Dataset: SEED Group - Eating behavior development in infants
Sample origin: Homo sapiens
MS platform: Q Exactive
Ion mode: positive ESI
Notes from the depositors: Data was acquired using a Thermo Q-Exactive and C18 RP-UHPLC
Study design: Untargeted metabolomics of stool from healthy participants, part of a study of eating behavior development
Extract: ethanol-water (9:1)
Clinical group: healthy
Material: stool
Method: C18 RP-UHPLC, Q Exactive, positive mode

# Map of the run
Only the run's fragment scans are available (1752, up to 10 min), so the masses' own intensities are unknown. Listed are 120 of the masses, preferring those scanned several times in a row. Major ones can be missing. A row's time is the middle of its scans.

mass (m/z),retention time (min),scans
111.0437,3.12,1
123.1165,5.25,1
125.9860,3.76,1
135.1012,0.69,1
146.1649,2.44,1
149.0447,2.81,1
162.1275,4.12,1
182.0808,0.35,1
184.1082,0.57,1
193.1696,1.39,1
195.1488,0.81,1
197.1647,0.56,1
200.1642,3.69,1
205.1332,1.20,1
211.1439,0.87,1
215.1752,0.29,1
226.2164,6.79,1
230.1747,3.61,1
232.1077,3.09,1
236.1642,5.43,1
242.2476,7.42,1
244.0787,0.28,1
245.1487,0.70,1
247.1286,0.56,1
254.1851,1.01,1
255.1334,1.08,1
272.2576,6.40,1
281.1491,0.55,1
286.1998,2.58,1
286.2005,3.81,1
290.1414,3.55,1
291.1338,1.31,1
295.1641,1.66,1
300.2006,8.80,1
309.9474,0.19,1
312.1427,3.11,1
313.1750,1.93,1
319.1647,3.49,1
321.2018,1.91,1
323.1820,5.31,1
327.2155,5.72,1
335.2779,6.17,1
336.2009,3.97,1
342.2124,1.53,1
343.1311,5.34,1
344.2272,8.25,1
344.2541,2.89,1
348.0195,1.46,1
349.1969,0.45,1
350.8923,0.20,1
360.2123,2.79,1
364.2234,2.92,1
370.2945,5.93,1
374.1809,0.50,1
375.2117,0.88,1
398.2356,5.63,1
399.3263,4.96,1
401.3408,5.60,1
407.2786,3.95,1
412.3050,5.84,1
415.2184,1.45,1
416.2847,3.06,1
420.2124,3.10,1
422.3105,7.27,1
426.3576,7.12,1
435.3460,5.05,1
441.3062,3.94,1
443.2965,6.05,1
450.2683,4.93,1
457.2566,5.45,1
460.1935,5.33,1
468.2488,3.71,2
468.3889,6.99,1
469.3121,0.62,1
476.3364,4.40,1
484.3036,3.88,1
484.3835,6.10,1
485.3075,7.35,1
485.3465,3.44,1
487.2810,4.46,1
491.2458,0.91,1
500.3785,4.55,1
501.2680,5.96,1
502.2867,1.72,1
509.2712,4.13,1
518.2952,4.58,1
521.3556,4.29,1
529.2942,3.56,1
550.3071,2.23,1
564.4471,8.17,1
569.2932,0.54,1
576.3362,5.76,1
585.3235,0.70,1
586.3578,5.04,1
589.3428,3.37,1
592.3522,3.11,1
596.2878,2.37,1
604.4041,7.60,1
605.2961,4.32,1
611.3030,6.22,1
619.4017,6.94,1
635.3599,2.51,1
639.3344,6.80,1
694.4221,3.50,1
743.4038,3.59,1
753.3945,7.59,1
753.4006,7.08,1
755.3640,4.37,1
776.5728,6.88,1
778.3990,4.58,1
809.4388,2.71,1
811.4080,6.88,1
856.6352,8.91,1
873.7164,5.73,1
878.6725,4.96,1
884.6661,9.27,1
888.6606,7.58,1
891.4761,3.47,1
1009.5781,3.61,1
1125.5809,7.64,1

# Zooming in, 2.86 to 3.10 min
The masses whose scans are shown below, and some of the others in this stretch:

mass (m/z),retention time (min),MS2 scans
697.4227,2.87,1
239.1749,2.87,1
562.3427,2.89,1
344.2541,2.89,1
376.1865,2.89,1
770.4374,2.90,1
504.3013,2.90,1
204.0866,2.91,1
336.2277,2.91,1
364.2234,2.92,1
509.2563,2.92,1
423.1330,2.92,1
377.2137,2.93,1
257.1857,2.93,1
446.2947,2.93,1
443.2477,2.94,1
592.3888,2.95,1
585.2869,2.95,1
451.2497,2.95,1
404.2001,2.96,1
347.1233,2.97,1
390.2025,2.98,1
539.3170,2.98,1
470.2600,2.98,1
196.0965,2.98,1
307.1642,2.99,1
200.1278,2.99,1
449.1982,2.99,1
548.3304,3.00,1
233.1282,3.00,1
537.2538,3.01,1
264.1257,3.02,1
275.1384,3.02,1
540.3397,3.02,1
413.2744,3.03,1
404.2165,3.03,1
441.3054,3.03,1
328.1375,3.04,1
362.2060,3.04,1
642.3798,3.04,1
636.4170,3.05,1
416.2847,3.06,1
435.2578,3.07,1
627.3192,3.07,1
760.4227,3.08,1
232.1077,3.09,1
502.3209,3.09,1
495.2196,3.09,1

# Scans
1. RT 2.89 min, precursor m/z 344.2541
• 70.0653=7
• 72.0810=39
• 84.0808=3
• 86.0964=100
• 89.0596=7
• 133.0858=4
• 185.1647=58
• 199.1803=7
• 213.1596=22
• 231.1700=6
Ion C17H34N3O4+, likely [M+H]+ of C17H33N3O4; structure open. Likely class: Polypeptides.
Structure candidates for C17H33N3O4 [M+H]+, most likely first:
- Val-Ile-Ile, CCC(C)C(NC(=O)C(NC(=O)C(N)C(C)C)C(C)CC)C(=O)O 6%
- Val-Ile-Leu, CCC(C)C(NC(=O)C(N)C(C)C)C(=O)NC(CC(C)C)C(=O)O 4%
- Val-Leu-Ile, CCC(C)C(NC(=O)C(CC(C)C)NC(=O)C(N)C(C)C)C(=O)O 3%
- not listed 87%

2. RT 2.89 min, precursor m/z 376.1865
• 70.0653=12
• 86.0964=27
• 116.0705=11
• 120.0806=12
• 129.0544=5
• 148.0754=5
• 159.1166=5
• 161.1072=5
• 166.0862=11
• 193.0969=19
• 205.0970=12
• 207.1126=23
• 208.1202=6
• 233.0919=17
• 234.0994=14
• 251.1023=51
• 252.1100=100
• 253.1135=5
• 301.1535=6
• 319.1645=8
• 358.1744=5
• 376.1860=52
Ion C19H26N3O5+, likely [M+H]+ of C19H25N3O5; structure open. This scan alone may not settle the call.

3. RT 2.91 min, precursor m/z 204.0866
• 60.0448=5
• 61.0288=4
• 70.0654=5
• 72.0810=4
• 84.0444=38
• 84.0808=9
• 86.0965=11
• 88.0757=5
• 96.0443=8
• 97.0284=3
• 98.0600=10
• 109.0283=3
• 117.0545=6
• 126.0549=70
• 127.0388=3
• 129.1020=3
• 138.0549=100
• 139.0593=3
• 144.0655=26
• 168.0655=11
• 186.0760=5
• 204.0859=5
Fragment formulas: 138.0549 C7H8NO2+, 126.0549 C6H8NO2+, 84.0444 C4H6NO+. The ion is C8H14NO5+. Likely class: Organooxygen compounds.

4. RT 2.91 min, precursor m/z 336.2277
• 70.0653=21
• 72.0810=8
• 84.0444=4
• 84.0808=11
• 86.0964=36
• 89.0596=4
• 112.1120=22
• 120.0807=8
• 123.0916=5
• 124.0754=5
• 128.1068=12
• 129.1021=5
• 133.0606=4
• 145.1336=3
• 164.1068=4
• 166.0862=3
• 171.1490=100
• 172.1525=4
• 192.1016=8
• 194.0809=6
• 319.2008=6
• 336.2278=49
Assigned ions: 171.1490 C9H19N2O+, 86.0964 C5H12N+. Ion formula probably C18H30N3O3+.

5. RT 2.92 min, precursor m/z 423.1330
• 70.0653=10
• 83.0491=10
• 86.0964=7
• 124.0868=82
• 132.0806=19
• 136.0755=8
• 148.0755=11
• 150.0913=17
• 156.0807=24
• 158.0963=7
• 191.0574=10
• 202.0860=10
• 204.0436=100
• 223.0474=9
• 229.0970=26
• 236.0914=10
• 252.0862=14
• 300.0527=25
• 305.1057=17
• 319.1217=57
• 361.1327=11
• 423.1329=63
Ion C18H23N4O6S+, likely [M+H]+ of C18H22N4O6S; structure open.

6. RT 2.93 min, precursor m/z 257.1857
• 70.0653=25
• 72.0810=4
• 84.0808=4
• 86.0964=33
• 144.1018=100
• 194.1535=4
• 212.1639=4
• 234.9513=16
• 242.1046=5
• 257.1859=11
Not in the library, but it fragments like H-Ile-Pro-OH (CCC(C)C(N)C(=O)N1CCCC1C(=O)O) offset by +28.0313 = +C2H4. Likely C13H24N2O3, observed as [M+H]+. Treat the relationship as a lead only.

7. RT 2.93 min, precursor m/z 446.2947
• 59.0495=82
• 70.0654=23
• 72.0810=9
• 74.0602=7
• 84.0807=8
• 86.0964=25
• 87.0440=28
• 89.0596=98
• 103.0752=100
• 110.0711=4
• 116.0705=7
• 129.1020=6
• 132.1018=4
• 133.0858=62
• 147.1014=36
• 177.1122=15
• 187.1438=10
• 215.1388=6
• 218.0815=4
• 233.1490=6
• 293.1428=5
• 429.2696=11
The ion is C19H44NO10+. Likely class: Organooxygen compounds.

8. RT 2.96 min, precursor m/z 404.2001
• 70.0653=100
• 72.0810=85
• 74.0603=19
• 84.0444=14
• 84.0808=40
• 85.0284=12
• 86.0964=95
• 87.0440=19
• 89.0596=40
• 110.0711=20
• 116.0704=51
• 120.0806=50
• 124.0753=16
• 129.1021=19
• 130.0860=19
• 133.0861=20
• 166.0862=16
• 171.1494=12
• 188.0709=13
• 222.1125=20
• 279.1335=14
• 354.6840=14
Ion C17H30N3O8+, likely [M+H]+ of C17H29N3O8; structure open. This scan alone may not settle the call.

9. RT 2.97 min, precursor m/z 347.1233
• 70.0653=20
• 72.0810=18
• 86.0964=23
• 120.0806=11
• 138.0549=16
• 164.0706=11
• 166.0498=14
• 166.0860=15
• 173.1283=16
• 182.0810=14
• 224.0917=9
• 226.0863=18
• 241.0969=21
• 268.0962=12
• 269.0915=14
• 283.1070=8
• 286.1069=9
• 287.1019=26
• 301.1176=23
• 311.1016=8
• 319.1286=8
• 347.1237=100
Ion C17H19N2O6+, likely [M+H]+ of C17H18N2O6; structure open.
Structure candidates for C17H18N2O6 [M+H]+, most likely first:
- Miraxanthin V, O=C(O)C1=CC(=CC=NCCc2ccc(O)c(O)c2)CC(C(=O)O)N1 8%
- O=Cc1cc(CCC(=O)O)c(Cc2[nH]c(C=O)cc2CCC(=O)O)[nH]1 7%
- not listed 85%

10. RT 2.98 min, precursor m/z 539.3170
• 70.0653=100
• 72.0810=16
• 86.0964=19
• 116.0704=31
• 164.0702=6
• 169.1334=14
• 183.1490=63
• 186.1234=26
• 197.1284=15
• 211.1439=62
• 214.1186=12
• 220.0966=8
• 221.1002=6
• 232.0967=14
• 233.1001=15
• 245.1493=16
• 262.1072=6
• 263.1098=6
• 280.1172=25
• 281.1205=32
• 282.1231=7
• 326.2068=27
Ion C25H43N6O7+, likely [M+H]+ of C25H42N6O7; structure open.
Structure candidates for C25H42N6O7 [M+H]+, most likely first:
- CCC(C)C(NC(=O)C1CCCN1C(=O)C(NC(=O)C(N)CC(N)=O)C(C)C)C(=O)N1CCCC1C(=O)O (in silico) 8%
- CC(C)CC(NC(=O)C1CCCN1C(=O)C(NC(=O)C(N)CC(N)=O)C(C)C)C(=O)N1CCCC1C(=O)O (in silico) 5%
- not listed 87%

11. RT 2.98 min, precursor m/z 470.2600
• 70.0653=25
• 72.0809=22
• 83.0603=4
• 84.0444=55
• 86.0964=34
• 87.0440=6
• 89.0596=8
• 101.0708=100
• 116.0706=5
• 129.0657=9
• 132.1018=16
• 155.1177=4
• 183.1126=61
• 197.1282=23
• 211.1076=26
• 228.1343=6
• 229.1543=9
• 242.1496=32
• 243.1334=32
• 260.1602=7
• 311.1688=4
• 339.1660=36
Fragments: 183.1126 C9H15N2O2+, 101.0708 C4H9N2O+. Ion C21H36N5O7+, likely [M+H]+ of C21H35N5O7; structure open.

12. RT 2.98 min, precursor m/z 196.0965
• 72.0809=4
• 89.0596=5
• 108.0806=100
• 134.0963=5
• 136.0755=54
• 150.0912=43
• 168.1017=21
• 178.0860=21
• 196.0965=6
Fragments: 178.0860 C10H12NO2+, 168.1017 C9H14NO2+, 150.0912 C9H12NO+, 136.0755 C8H10NO+, 108.0806 C7H10N+, 89.0596 C4H9O2+. Ion C10H14NO3+, likely [M+H]+ of C10H13NO3; structure open.
Structure candidates for C10H13NO3 [M+H]+, most likely first:
- 3-(5-formyl-2,4-dimethyl-1H-pyrrol-3-yl)propanoic acid, Cc1[nH]c(C=O)c(C)c1CCC(=O)O 47%
- 3-(2-formyl-4,5-dimethyl-1H-pyrrol-3-yl)propanoic acid, Cc1[nH]c(C=O)c(CCC(=O)O)c1C 4%
- 3-(4-ethyl-5-formyl-1H-pyrrol-3-yl)propanoic acid, CCc1c(CCC(=O)O)c[nH]c1C=O 3%
- 3-(3-formyl-2,4-dimethylpyrrol-1-yl)propanoic acid, Cc1cn(CCC(=O)O)c(C)c1C=O 3%
- not listed 43%

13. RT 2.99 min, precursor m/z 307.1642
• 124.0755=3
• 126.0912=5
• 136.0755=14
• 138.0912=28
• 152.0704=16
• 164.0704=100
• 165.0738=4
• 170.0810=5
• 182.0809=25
The ion is C16H23N2O4+.

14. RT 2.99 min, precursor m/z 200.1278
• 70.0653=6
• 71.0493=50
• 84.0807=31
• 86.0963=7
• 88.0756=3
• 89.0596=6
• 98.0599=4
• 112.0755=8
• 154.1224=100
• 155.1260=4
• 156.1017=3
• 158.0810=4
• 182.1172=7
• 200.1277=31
The ion is C10H18NO3+. May be an in-source fragment.

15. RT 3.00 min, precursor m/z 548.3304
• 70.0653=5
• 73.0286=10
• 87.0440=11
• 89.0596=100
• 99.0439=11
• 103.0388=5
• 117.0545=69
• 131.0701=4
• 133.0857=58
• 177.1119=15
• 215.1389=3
Assigned product ions: 133.0857 C6H13O3+, 117.0545 C5H9O3+, 89.0596 C4H9O2+. Ion C23H50NO13+, likely [M+NH4]+ of C23H46O13; structure open. Likely class: Carboxylic acids and derivatives.
Structure candidates for C23H46O13 [M+NH4]+, most likely first:
- O=C(O)CCOCCOCCOCCOCCOCCOCCOCCOCCOCCOCCO 20%
- COC(=O)COCCOCCOCCOCCOCCOCCOCCOCCOCCOCCO 12%
- O=COCCOCCOCCOCCOCCOCCOCCOCCOCCOCCOCCO (in silico) 11%
- not listed 57%

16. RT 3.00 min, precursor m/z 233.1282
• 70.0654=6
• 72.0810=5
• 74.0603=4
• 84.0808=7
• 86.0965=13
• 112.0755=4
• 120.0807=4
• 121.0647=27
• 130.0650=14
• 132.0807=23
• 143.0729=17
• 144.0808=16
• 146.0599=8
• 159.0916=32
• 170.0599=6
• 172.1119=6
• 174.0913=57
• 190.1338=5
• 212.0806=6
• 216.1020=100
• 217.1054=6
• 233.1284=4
Tentative: Tryptophan ethyl ester (C13H16N2O2, [M+H]+), CCOC(=O)C(N)Cc1c[nH]c2ccccc12, or a close isomer.

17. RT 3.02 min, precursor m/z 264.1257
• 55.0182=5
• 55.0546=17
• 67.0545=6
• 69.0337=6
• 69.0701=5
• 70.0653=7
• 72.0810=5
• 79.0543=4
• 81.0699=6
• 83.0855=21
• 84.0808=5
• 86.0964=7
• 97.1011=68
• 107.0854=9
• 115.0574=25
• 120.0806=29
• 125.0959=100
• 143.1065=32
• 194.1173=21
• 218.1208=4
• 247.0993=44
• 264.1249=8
Ion C11H22NO4S+, likely [M+H]+ of C11H21NO4S; structure open. Likely class: Carboxylic acids and derivatives.
Structure candidates for C11H21NO4S [M+H]+, most likely first:
- CCCCCC(CC(=O)O)SCC(N)C(=O)O (in silico) 15%
- not listed 85%

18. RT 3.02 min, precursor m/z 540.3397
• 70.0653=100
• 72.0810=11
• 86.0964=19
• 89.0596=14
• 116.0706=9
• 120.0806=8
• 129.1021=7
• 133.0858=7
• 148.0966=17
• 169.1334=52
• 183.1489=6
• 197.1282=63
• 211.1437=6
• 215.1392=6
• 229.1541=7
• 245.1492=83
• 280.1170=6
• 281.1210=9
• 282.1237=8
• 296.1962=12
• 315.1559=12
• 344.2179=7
Ion formula probably C26H46N5O7+.

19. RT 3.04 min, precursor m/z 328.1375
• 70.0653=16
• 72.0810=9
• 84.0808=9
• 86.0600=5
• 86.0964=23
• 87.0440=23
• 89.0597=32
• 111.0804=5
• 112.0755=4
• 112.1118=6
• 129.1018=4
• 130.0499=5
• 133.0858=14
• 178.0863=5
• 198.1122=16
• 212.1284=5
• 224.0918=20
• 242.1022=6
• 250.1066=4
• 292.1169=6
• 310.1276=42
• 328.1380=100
C15H22NO7+ fits the precursor's mass; [M+H]+ of C15H21NO7. Structure not assigned.

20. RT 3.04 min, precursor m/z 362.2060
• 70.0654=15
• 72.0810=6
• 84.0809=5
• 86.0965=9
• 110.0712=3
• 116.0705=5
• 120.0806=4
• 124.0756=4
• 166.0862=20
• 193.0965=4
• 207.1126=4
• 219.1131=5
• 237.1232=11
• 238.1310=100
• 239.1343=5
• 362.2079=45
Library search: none. No confident formula. By mass alone: 86.0965 C5H12N+, 72.0810 C4H10N+, 70.0654 C4H8N+.

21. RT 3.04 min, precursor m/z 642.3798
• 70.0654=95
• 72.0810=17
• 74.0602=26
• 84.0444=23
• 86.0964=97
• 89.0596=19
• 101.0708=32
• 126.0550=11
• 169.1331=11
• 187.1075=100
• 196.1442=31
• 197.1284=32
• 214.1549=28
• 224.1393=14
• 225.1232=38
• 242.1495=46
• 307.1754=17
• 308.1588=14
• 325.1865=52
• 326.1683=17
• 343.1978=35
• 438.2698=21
Fragments: 343.1978 C15H27N4O5+, 242.1495 C11H20N3O3+, 225.1232 C11H17N2O3+, 187.1075 C8H15N2O3+, 86.0964 C5H12N+, 70.0654 C4H8N+. Ion C29H52N7O9+, likely [M+H]+ of C29H51N7O9; structure open. Likely class: Carboxylic acids and derivatives.

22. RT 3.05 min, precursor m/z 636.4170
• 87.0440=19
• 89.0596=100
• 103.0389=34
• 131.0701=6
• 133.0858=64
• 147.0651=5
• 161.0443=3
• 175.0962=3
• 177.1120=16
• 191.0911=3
Ion C28H62NO14+, likely [M+NH4]+ of C28H58O14; structure open. Likely class: Organooxygen compounds.
Structure candidates for C28H58O14 [M+NH4]+, most likely first:
- CCOCCOCCOCCOCCOCCOCCOCCOCCOCCOCCOCCOCCOCCO 19%
- OCCOCCOCCOCCOCCOCCOCCCCOCCOCCOCCOCCOCCOCCO (in silico) 13%
- not listed 68%

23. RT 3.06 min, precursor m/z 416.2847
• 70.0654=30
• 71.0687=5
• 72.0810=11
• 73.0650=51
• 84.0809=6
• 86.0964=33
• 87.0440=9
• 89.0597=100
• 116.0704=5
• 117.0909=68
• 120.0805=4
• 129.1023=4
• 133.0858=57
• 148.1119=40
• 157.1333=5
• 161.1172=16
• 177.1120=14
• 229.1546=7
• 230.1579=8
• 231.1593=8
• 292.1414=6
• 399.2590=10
The ion is C18H42NO9+.

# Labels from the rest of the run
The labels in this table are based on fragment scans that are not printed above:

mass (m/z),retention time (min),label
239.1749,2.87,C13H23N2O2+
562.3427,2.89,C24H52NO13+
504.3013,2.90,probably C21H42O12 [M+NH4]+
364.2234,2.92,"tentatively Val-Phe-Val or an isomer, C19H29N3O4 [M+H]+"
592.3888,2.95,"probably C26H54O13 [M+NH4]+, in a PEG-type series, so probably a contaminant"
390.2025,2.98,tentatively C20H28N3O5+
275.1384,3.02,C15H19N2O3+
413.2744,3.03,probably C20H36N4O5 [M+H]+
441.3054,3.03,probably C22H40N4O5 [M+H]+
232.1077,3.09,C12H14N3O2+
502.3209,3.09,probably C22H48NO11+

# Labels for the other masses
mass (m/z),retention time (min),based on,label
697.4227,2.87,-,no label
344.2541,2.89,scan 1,probably C17H33N3O4 [M+H]+
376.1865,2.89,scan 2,probably C19H25N3O5 [M+H]+
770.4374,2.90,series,"likely a PEG-type polymer or detergent, one of a series with steps of C2H4O"
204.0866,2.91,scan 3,C8H14NO5+
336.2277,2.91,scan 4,tentatively C18H30N3O3+
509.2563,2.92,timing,probably [M+Na]+ of the molecule that gives 504.3013 (C21H42O12)
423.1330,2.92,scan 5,probably C18H22N4O6S [M+H]+
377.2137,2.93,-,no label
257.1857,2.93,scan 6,probably C13H24N2O3 [M+H]+
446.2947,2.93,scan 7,C19H44NO10+
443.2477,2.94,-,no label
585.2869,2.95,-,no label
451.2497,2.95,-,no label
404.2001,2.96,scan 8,probably C17H29N3O8 [M+H]+
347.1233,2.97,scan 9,probably C17H18N2O6 [M+H]+
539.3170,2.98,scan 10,probably C25H42N6O7 [M+H]+
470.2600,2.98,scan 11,probably C21H35N5O7 [M+H]+
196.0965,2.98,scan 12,probably C10H13NO3 [M+H]+
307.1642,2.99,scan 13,C16H23N2O4+
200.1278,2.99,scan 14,C10H18NO3+
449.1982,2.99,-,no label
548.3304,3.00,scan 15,probably C23H46O13 [M+NH4]+
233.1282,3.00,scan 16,"tentatively Tryptophan ethyl ester or an isomer, C13H16N2O2 [M+H]+"
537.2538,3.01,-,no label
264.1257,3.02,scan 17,probably C11H21NO4S [M+H]+
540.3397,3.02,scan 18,tentatively C26H46N5O7+
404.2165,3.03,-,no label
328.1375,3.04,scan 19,probably C15H21NO7 [M+H]+
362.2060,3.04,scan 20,no label
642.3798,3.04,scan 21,probably C29H51N7O9 [M+H]+
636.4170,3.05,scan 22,"probably C28H58O14 [M+NH4]+, in a PEG-type series, so probably a contaminant"
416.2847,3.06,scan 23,C18H42NO9+
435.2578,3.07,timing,probably [M+Na]+ of the molecule that gives 413.2744 (C20H36N4O5)
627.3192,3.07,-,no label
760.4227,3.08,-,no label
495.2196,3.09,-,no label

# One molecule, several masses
- At 2.90 min, 2 masses probably come from one molecule, C21H42O12: 504.3013 [M+NH4]+ and 509.2563 [M+Na]+.
- At 3.03 min, 2 masses probably come from one molecule, C20H36N4O5: 413.2744 [M+H]+ and 435.2578 [M+Na]+.